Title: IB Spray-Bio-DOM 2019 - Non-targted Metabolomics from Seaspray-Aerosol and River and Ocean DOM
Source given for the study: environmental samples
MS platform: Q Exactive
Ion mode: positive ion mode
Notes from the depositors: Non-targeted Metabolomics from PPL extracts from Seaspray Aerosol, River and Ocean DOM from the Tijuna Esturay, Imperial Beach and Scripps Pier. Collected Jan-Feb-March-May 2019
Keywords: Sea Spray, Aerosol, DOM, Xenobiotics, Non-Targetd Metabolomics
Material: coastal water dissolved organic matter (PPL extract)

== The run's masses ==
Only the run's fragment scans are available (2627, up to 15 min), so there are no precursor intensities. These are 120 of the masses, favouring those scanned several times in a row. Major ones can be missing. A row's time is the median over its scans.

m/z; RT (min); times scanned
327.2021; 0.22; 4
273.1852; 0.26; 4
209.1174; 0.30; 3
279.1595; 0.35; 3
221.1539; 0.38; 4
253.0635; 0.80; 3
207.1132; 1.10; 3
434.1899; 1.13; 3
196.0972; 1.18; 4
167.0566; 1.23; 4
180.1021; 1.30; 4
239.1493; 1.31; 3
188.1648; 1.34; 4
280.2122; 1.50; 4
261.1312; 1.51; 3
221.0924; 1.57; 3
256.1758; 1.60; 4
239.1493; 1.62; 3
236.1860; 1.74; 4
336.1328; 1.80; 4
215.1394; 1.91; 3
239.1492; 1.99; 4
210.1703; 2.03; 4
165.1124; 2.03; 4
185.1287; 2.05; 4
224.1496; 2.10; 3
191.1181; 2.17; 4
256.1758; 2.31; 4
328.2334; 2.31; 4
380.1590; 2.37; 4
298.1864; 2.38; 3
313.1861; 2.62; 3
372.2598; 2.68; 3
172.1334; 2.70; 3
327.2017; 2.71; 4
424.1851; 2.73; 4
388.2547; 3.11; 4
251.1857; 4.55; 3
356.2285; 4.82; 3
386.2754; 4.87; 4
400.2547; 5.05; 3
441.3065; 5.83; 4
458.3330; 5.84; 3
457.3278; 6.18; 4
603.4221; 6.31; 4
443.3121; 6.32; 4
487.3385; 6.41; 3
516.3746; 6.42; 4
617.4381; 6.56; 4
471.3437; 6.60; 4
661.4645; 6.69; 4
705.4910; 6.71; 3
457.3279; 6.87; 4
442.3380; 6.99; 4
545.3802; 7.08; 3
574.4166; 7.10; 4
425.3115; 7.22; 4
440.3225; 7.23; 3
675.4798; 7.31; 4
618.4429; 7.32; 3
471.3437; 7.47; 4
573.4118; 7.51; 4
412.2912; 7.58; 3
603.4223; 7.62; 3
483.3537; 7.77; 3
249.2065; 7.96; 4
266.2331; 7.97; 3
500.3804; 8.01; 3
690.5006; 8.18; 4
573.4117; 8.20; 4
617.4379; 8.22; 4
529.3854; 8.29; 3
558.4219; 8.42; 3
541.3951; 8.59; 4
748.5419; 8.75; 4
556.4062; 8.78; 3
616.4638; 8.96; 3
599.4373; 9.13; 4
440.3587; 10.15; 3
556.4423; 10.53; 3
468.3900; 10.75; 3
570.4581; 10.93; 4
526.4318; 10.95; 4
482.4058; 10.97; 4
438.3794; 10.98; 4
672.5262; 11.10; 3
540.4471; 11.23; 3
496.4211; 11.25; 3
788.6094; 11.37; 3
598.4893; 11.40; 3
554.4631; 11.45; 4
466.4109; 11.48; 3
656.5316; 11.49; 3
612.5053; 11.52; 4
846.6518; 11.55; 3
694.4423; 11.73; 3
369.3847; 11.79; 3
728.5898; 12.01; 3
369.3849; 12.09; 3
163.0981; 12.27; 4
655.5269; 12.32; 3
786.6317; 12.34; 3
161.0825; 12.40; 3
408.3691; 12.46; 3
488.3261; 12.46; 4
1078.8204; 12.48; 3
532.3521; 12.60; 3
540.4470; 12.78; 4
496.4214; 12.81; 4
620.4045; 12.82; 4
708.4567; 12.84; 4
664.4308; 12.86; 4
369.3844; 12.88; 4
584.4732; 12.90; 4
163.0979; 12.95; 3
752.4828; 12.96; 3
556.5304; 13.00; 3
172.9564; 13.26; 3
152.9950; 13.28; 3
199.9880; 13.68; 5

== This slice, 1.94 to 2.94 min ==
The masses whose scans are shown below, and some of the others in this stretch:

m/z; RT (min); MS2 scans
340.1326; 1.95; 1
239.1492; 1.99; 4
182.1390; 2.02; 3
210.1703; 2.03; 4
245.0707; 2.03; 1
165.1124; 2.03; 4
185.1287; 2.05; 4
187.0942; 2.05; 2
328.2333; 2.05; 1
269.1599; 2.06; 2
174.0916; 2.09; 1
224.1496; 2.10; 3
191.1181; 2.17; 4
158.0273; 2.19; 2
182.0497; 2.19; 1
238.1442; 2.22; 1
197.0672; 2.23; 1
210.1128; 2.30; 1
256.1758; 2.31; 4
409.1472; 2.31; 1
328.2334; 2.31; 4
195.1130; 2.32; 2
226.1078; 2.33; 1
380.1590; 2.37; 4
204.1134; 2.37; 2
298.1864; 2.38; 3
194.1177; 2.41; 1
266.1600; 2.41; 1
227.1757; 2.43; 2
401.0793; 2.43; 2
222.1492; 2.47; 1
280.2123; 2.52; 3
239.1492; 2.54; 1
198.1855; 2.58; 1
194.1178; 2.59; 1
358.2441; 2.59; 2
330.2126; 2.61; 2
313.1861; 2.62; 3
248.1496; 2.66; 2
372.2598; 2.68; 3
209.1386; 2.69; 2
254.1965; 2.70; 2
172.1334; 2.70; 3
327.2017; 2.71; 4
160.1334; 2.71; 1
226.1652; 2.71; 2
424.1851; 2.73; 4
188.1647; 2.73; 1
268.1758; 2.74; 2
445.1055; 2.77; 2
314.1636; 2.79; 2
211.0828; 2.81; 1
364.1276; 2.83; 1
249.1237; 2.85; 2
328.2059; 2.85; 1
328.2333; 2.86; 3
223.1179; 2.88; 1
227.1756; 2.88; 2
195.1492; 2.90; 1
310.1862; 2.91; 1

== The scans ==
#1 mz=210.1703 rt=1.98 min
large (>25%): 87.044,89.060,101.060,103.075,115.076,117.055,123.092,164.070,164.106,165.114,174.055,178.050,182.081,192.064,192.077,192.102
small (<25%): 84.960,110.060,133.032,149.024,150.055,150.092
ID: Composition C9H24NO4+; not identified further. A better scan would help confirm this.

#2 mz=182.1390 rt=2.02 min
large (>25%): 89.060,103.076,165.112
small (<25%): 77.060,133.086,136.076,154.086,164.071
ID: [M+NH4]+ of C7H16O4, probably Triethylene glycol monomethyl ether, COCCOCCOCCO. (p = 0.80). Likely class: Organooxygen compounds.
Fragment ions:
89.060 = C4H9O2+
103.076 = C5H11O2+
165.112 = C7H17O4+ loss of NH3
Ranked candidates for C7H16O4 [M+NH4]+:
Triethylene glycol monomethyl ether, COCCOCCOCCO: 0.80
something else: 0.20

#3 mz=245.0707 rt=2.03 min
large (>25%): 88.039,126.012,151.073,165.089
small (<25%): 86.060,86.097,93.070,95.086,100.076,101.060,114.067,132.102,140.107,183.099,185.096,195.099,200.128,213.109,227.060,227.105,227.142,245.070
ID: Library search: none. No formula scored well. Precursor loses H2O to 227.060. By mass alone: 88.039 C3H6NO2+, 86.097 C5H12N+.

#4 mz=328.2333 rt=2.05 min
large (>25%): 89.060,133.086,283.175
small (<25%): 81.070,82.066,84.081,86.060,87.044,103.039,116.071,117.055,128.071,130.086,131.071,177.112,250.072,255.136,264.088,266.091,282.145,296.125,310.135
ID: [M+NH4]+ of C14H30O7; best candidate, uncertain: CCOCCOCCOCCOCCOCCOCCO. (p = 0.55).
Fragment ions:
81.070 = C6H9+
87.044 = C4H7O2+
89.060 = C4H9O2+
103.039 = C4H7O3+
117.055 = C5H9O3+
131.071 = C6H11O3+
177.112 = C8H17O4+
283.175 = C12H27O7+ loss of C2H7N
Ranked candidates for C14H30O7 [M+NH4]+:
CCOCCOCCOCCOCCOCCOCCO: 0.55
something else: 0.45

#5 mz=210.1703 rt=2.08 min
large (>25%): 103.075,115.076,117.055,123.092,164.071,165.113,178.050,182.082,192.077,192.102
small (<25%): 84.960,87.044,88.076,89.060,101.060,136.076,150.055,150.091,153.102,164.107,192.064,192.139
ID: Composition C9H24NO4+; not identified further. A better scan would help confirm this.

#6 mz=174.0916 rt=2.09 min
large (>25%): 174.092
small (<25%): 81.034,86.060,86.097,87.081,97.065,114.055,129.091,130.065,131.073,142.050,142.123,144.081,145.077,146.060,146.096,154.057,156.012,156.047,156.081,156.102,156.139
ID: Best ion formula, uncertain: C11H12NO+.

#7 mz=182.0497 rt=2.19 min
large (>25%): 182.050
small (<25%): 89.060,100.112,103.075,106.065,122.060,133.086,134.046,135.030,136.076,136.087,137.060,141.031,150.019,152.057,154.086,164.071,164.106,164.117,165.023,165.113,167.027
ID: Ion C6H8N5S+, likely [M+H]+ of C6H7N5S; structure open.

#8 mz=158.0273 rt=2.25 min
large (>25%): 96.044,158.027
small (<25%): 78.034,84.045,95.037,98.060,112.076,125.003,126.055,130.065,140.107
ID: [M+H]+ of C6H7NO2S; best candidate, uncertain: 2-methylsulfonylpyridine, CS(=O)(=O)c1ccccn1. (p = 0.60).
Fragment ions:
95.037 = C5H5NO+•
96.044 = C5H6NO+ loss of CH2OS
98.060 = C5H8NO+ loss of COS
126.055 = C6H8NO2+ loss of S
158.027 = precursor
Ranked candidates for C6H7NO2S [M+H]+:
2-methylsulfonylpyridine, CS(=O)(=O)c1ccccn1: 0.60
something else: 0.40

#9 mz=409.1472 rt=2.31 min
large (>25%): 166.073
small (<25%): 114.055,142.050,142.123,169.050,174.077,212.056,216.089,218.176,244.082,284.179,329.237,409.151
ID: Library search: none. Ranked ion formulas (unconfirmed): C16H21N6O7+, score 0.28. By mass alone: 174.077 C7H12NO4+, 169.050 C8H9O4+, 166.073 C6H8N5O+, 114.055 C5H8NO2+.

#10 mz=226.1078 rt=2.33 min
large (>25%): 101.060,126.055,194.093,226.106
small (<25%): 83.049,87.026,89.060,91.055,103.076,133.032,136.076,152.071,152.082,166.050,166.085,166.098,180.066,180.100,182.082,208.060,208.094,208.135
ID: Ion C11H16NO4+, likely [M+H]+ of C11H15NO4; structure open. (p = 0.81).
Fragment ions:
83.049 = C5H7O+
89.060 = C4H9O2+
91.055 = C7H7+
101.060 = C5H9O2+
103.076 = C5H11O2+
126.055 = C6H8NO2+
136.076 = C8H10NO+ loss of C3H6O3
152.071 = C8H10NO2+ loss of C3H6O2
166.050 = C8H8NO3+ loss of C3H8O
166.098 = C10H14O2+•
180.066 = C9H10NO3+ loss of C2H6O
182.082 = C9H12NO3+ loss of C2H4O
226.106 = precursor
Ranked candidates for C11H15NO4 [M+H]+:
5-(3-hydroxy-2-methyl-4-oxo-1-pyridinyl)pentanoic acid, Cc1c(O)c(=O)ccn1CCCCC(=O)O: 0.08
ethyl 3-(3-hydroxy-2-methyl-4-oxo-1-pyridinyl)propanoate, CCOC(=O)CCn1ccc(=O)c(O)c1C: 0.04
something else: 0.88

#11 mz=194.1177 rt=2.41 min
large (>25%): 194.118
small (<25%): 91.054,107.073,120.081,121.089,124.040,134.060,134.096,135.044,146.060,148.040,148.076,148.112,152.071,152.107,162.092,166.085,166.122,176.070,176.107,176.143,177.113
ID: Ion C11H16NO2+, likely [M+H]+ of C11H15NO2; structure open. (p = 0.85).
Fragment ions:
91.054 = C7H7+
107.073 = C7H9N+•
120.081 = C8H10N+ loss of C3H6O2
124.040 = C6H6NO2+ loss of C5H10
134.060 = C8H8NO+ loss of C3H8O
134.096 = C9H12N+ loss of C2H4O2
135.044 = C8H7O2+ loss of C3H9N
146.060 = C9H8NO+
148.076 = C9H10NO+ loss of C2H6O
148.112 = C10H14N+ loss of CH2O2
152.071 = C8H10NO2+ loss of C3H6
152.107 = C9H14NO+ loss of C2H2O
162.092 = C10H12NO+ loss of CH4O
166.122 = C10H16NO+ loss of CO
176.107 = C11H14NO+ loss of H2O
194.118 = precursor

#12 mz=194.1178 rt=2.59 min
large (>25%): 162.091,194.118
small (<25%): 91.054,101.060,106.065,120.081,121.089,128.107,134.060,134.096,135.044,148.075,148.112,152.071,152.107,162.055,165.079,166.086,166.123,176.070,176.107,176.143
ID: Ion C11H16NO2+, likely [M+H]+ of C11H15NO2; structure open. (p = 0.75).
Fragment ions:
91.054 = C7H7+
101.060 = C5H9O2+ loss of C6H7N
106.065 = C7H8N+ loss of C4H8O2
120.081 = C8H10N+ loss of C3H6O2
128.107 = C7H14NO+ loss of C4H2O
134.060 = C8H8NO+ loss of C3H8O
134.096 = C9H12N+ loss of C2H4O2
135.044 = C8H7O2+ loss of C3H9N
148.075 = C9H10NO+ loss of C2H6O
148.112 = C10H14N+ loss of CH2O2
152.071 = C8H10NO2+ loss of C3H6
152.107 = C9H14NO+ loss of C2H2O
162.091 = C10H12NO+ loss of CH4O
166.086 = C9H12NO2+ loss of C2H4
166.123 = C10H16NO+ loss of CO
176.107 = C11H14NO+ loss of H2O
194.118 = precursor

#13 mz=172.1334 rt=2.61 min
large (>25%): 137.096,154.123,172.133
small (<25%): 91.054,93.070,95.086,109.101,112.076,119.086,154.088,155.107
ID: gabapentin, C9H17NO2, [M+H]+, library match (level 2). SMILES NCC1(CC(=O)O)CCCCC1.
Fragment ions:
91.054 = C7H7+
93.070 = C7H9+
95.086 = C7H11+ loss of C2H7NO2
109.101 = C8H13+ loss of CH5NO2
119.086 = C9H11+ loss of 2 H2O + NH3
137.096 = C9H13O+ loss of H2O + NH3
154.123 = C9H16NO+ loss of H2O
155.107 = C9H15O2+ loss of NH3
172.133 = precursor

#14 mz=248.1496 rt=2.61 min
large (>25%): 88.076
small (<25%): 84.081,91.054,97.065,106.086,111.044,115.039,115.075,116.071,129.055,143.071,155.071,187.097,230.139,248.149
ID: Ion C11H22NO5+, likely [M+H]+ of C11H21NO5; structure open. (p = 0.95).
Fragment ions:
88.076 = C4H10NO+
106.086 = C4H12NO2+
111.044 = C6H7O2+
155.071 = C8H11O3+
187.097 = C9H15O4+ loss of C2H7NO
230.139 = C11H20NO4+ loss of H2O
248.149 = precursor
Ranked candidates for C11H21NO5 [M+H]+:
7-[bis(2-hydroxyethyl)amino]-7-oxoheptanoic acid, O=C(O)CCCCCC(=O)N(CCO)CCO: 0.08
O=C(O)CCCCCC(=O)OCCNCCO (in silico): 0.06
something else: 0.86

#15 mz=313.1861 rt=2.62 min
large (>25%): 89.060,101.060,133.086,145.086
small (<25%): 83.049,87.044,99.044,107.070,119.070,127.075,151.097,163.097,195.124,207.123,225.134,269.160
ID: Ion C13H29O8+, likely [M+H]+ of C13H28O8; structure open. (p = 0.99).
Fragment ions:
83.049 = C5H7O+
87.044 = C4H7O2+
89.060 = C4H9O2+
101.060 = C5H9O2+
107.070 = C4H11O3+
145.086 = C7H13O3+
151.097 = C6H15O4+
163.097 = C7H15O4+
207.123 = C9H19O5+

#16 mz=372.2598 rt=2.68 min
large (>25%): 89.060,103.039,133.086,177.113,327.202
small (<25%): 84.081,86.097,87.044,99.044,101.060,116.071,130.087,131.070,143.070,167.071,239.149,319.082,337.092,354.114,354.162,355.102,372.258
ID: Ion C16H38NO8+, likely [M+NH4]+ of C16H34O8; structure open. (p = 0.93). Likely class: Organooxygen compounds.
Fragment ions:
87.044 = C4H7O2+
89.060 = C4H9O2+
99.044 = C5H7O2+
101.060 = C5H9O2+
103.039 = C4H7O3+
131.070 = C6H11O3+
143.070 = C7H11O3+
177.113 = C8H17O4+
239.149 = C10H23O6+
327.202 = C14H31O8+ loss of C2H7N
372.258 = precursor
Ranked candidates for C16H34O8 [M+NH4]+:
CCOCCOCCOCCOCCOCCOCCOCCO: 0.20
something else: 0.80

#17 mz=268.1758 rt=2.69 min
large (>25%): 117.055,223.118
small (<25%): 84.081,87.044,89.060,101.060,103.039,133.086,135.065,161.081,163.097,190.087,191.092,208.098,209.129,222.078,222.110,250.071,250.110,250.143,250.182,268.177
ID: Ion C11H26NO6+, likely [M+NH4]+ of C11H22O6; structure open. (p = 0.96).
Fragment ions:
87.044 = C4H7O2+
89.060 = C4H9O2+
101.060 = C5H9O2+
117.055 = C5H9O3+
163.097 = C7H15O4+
191.092 = C8H15O5+
223.118 = C9H19O6+ loss of C2H7N
268.177 = precursor
Ranked candidates for C11H22O6 [M+NH4]+:
methyl 2-[2-[2-(2-ethoxyethoxy)ethoxy]ethoxy]acetate, CCOCCOCCOCCOCC(=O)OC: 0.11
something else: 0.89

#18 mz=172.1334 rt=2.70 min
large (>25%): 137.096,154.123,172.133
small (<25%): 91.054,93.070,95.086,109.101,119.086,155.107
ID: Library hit: gabapentin; C9H17NO2; [M+H]+; NCC1(CC(=O)O)CCCCC1. No standard was run, so an isomer is possible.
Fragment ions:
91.054 = C7H7+
93.070 = C7H9+
95.086 = C7H11+ loss of C2H7NO2
109.101 = C8H13+ loss of CH5NO2
119.086 = C9H11+ loss of 2 H2O + NH3
137.096 = C9H13O+ loss of H2O + NH3
154.123 = C9H16NO+ loss of H2O
155.107 = C9H15O2+ loss of NH3
172.133 = precursor

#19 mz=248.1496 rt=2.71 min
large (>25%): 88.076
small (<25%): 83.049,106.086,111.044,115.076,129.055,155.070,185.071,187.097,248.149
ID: Ion C11H22NO5+, likely [M+H]+ of C11H21NO5; structure open. (p = 0.96).
Fragment ions:
88.076 = C4H10NO+
106.086 = C4H12NO2+
111.044 = C6H7O2+
155.070 = C8H11O3+
187.097 = C9H15O4+ loss of C2H7NO
248.149 = precursor
Ranked candidates for C11H21NO5 [M+H]+:
7-[bis(2-hydroxyethyl)amino]-7-oxoheptanoic acid, O=C(O)CCCCCC(=O)N(CCO)CCO: 0.08
O=C(O)CCCCCC(=O)OCCNCCO (in silico): 0.06
something else: 0.86

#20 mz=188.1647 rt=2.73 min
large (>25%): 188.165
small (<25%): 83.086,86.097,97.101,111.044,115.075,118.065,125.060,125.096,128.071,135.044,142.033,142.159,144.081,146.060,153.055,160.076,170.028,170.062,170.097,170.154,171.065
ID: Ion C10H22NO2+, likely [M+H]+ of C10H21NO2; structure open. (p = 0.87).
Fragment ions:
83.086 = C6H11+
86.097 = C5H12N+
97.101 = C7H13+ loss of C3H9NO2
115.075 = C6H11O2+ loss of C4H11N
125.096 = C8H13O+
142.159 = C9H20N+ loss of CH2O2
170.154 = C10H20NO+ loss of H2O
188.165 = precursor
Ranked candidates for C10H21NO2 [M+H]+:
8-(ethylamino)octanoic acid, CCNCCCCCCCC(=O)O: 0.10
something else: 0.90

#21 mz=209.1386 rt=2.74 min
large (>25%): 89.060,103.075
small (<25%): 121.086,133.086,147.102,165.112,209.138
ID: Composition C9H21O5+; not identified further. (p = 1.00). Likely class: Organooxygen compounds.
Fragment ions:
89.060 = C4H9O2+
103.075 = C5H11O2+
147.102 = C7H15O3+ loss of C2H6O2
209.138 = precursor

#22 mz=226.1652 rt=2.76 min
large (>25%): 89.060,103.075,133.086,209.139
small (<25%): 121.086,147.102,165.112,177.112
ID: [M+NH4]+ of C9H20O5, probably COCCOCCOCCOCCO. (p = 0.81).
Fragment ions:
89.060 = C4H9O2+
103.075 = C5H11O2+
147.102 = C7H15O3+
165.112 = C7H17O4+ loss of C2H7NO
209.139 = C9H21O5+ loss of NH3
Ranked candidates for C9H20O5 [M+NH4]+:
COCCOCCOCCOCCO: 0.81
something else: 0.19

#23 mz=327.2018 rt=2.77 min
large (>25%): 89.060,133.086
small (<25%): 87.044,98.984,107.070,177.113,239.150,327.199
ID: Best structure, with high confidence: heptaethylene glycol, OCCOCCOCCOCCOCCOCCOCCO (C14H30O8, [M+H]+). (p = 0.98).
Fragment ions:
89.060 = C4H9O2+
177.113 = C8H17O4+
327.199 = precursor
Ranked candidates for C14H30O8 [M+H]+:
heptaethylene glycol, OCCOCCOCCOCCOCCOCCOCCO: 0.98
something else: 0.02

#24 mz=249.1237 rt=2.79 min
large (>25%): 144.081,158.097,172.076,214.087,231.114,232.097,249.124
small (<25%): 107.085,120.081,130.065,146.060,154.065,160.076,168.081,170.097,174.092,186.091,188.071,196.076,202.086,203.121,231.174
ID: Ion C13H17N2O3+, likely [M+H]+ of C13H16N2O3; structure open. (p = 0.80).
Fragment ions:
120.081 = C8H10N+
130.065 = C9H8N+
144.081 = C10H10N+
154.065 = C11H8N+
158.097 = C11H12N+ loss of C2H5NO3
160.076 = C10H10NO+ loss of C3H7NO2
168.081 = C12H10N+
172.076 = C11H10NO+ loss of C2H7NO2
186.091 = C12H12NO+ loss of CH5NO2
188.071 = C11H10NO2+ loss of C2H7NO
196.076 = C13H10NO+ loss of 2 H2O + NH3
214.087 = C13H12NO2+ loss of H2O + NH3
231.114 = C13H15N2O2+ loss of H2O
232.097 = C13H14NO3+ loss of NH3
249.124 = precursor
Ranked candidates for C13H16N2O3 [M+H]+:
2-amino-3-[2-(2-hydroxyethyl)-1H-indol-3-yl]propanoic acid, NC(Cc1c(CCO)[nH]c2ccccc12)C(=O)O: 0.19
NC(CC12OCCC1Nc1ccccc12)C(=O)O: 0.03
NC(CC12CCOC1Nc1ccccc12)C(=O)O: 0.03
something else: 0.75

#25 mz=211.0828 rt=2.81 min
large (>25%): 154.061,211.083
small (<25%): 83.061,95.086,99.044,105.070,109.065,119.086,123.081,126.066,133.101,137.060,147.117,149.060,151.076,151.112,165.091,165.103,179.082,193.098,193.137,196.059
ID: [M+H]+ of C8H10N4O3; best candidate, uncertain: 1,3,7-trimethyluric acid, Cn1c(=O)c2c(nc(O)n2C)n(C)c1=O. (p = 0.57).
Fragment ions:
83.061 = C4H7N2+
99.044 = C5H7O2+
126.066 = C5H8N3O+ loss of C3H3NO2
154.061 = C6H8N3O2+ loss of C2H3NO
211.083 = precursor
Ranked candidates for C8H10N4O3 [M+H]+:
1,3,7-trimethyluric acid, Cn1c(=O)c2c(nc(O)n2C)n(C)c1=O: 0.57
1,7,9-trimethyl-3H-purine-2,6,8-trione, Cn1c(=O)[nH]c2c(c1=O)n(C)c(=O)n2C: 0.20
1,3,9-trimethyluric acid, Cn1c(=O)c2[nH]c(=O)n(C)c2n(C)c1=O: 0.19
something else: 0.04

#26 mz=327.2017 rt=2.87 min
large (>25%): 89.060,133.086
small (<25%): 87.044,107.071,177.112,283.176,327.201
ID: Composition C14H31O8+; not identified further. (p = 1.00).
Fragment ions:
89.060 = C4H9O2+
177.112 = C8H17O4+
327.201 = precursor

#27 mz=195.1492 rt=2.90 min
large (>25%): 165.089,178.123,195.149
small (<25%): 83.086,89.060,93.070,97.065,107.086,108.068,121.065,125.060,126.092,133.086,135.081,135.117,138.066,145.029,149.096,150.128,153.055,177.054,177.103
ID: Best ion formula, uncertain: C11H19N2O+.

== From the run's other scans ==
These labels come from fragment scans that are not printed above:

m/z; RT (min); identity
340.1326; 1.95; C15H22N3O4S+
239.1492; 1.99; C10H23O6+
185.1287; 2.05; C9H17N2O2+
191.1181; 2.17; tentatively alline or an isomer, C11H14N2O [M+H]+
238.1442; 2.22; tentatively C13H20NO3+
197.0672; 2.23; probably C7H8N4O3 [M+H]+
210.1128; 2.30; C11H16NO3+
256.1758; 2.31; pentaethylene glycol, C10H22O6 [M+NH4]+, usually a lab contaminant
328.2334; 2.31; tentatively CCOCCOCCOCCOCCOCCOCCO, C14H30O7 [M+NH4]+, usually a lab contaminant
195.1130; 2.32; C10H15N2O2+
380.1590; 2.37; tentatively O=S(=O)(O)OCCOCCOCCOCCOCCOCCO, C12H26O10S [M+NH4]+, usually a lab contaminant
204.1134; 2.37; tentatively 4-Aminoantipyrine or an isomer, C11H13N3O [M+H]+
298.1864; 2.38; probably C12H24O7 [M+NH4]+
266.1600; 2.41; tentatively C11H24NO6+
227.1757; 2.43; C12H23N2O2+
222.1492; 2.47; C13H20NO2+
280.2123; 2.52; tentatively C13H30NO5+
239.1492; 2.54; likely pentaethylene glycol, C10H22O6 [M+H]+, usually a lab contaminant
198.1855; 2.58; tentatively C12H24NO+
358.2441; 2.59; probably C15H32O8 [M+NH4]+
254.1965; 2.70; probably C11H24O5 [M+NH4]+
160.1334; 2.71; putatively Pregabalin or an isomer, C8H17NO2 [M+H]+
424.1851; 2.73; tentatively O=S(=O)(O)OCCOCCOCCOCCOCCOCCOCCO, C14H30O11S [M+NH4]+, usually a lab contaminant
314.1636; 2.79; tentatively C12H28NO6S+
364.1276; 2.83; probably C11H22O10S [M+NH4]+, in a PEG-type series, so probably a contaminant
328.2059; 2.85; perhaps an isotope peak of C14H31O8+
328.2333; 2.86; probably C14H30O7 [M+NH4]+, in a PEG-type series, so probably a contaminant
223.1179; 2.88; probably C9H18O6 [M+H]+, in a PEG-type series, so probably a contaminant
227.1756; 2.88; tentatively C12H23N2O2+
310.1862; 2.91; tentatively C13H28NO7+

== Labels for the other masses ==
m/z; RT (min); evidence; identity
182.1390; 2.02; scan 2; likely Triethylene glycol monomethyl ether, C7H16O4 [M+NH4]+, usually a lab contaminant
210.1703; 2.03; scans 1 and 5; probably C9H24NO4+
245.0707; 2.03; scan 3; unknown
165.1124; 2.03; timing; probably [M+H]+ of the molecule that gives 182.1390 (likely Triethylene glycol monomethyl ether), usually a lab contaminant
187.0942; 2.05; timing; probably [M+Na]+ of the molecule that gives 182.1390 (likely Triethylene glycol monomethyl ether), usually a lab contaminant
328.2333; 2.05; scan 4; tentatively CCOCCOCCOCCOCCOCCOCCO, C14H30O7 [M+NH4]+, usually a lab contaminant
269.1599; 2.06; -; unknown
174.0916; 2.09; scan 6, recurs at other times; tentatively C11H12NO+ (perhaps background, or a peak's tail)
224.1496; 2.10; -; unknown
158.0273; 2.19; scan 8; tentatively 2-methylsulfonylpyridine, C6H7NO2S [M+H]+
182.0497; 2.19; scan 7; probably C6H7N5S [M+H]+
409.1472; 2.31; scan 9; unknown
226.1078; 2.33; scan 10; probably C11H15NO4 [M+H]+
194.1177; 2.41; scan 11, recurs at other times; probably C11H15NO2 [M+H]+ (perhaps background, or a peak's tail)
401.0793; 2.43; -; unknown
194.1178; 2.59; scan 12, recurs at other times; probably C11H15NO2 [M+H]+ (perhaps background, or a peak's tail)
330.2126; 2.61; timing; probably [M+NH4]+ of the molecule that gives 313.1861 (C13H28O8), in a PEG-type series, so probably a contaminant
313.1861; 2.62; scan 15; probably C13H28O8 [M+H]+, in a PEG-type series, so probably a contaminant
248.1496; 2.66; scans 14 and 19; probably C11H21NO5 [M+H]+
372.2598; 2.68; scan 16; probably C16H34O8 [M+NH4]+, in a PEG-type series, so probably a contaminant
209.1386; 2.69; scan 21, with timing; probably [M+H]+ of the molecule that gives 226.1652 (likely COCCOCCOCCOCCO), usually a lab contaminant
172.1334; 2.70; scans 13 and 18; putatively gabapentin, C9H17NO2 [M+H]+
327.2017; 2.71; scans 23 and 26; heptaethylene glycol, C14H30O8 [M+H]+, usually a lab contaminant
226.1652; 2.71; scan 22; likely COCCOCCOCCOCCO, C9H20O5 [M+NH4]+, usually a lab contaminant
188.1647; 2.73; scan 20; probably C10H21NO2 [M+H]+
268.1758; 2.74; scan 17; probably C11H22O6 [M+NH4]+
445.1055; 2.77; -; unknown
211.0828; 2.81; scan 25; tentatively 1,3,7-trimethyluric acid, C8H10N4O3 [M+H]+
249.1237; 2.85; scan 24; probably C13H16N2O3 [M+H]+
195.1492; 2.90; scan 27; tentatively C11H19N2O+

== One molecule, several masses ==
- At 2.02 min, 3 masses probably come from one molecule, likely Triethylene glycol monomethyl ether (C7H16O4), usually a lab contaminant: 182.1390 [M+NH4]+, 165.1124 [M+H]+ and 187.0942 [M+Na]+.
- At 2.62 min, 2 masses probably come from one molecule, C13H28O8, in a PEG-type series, so probably a contaminant: 313.1861 [M+H]+ and 330.2126 [M+NH4]+.
- At 2.71 min, 2 masses probably come from one molecule, likely COCCOCCOCCOCCO (C9H20O5), usually a lab contaminant: 226.1652 [M+NH4]+ and 209.1386 [M+H]+.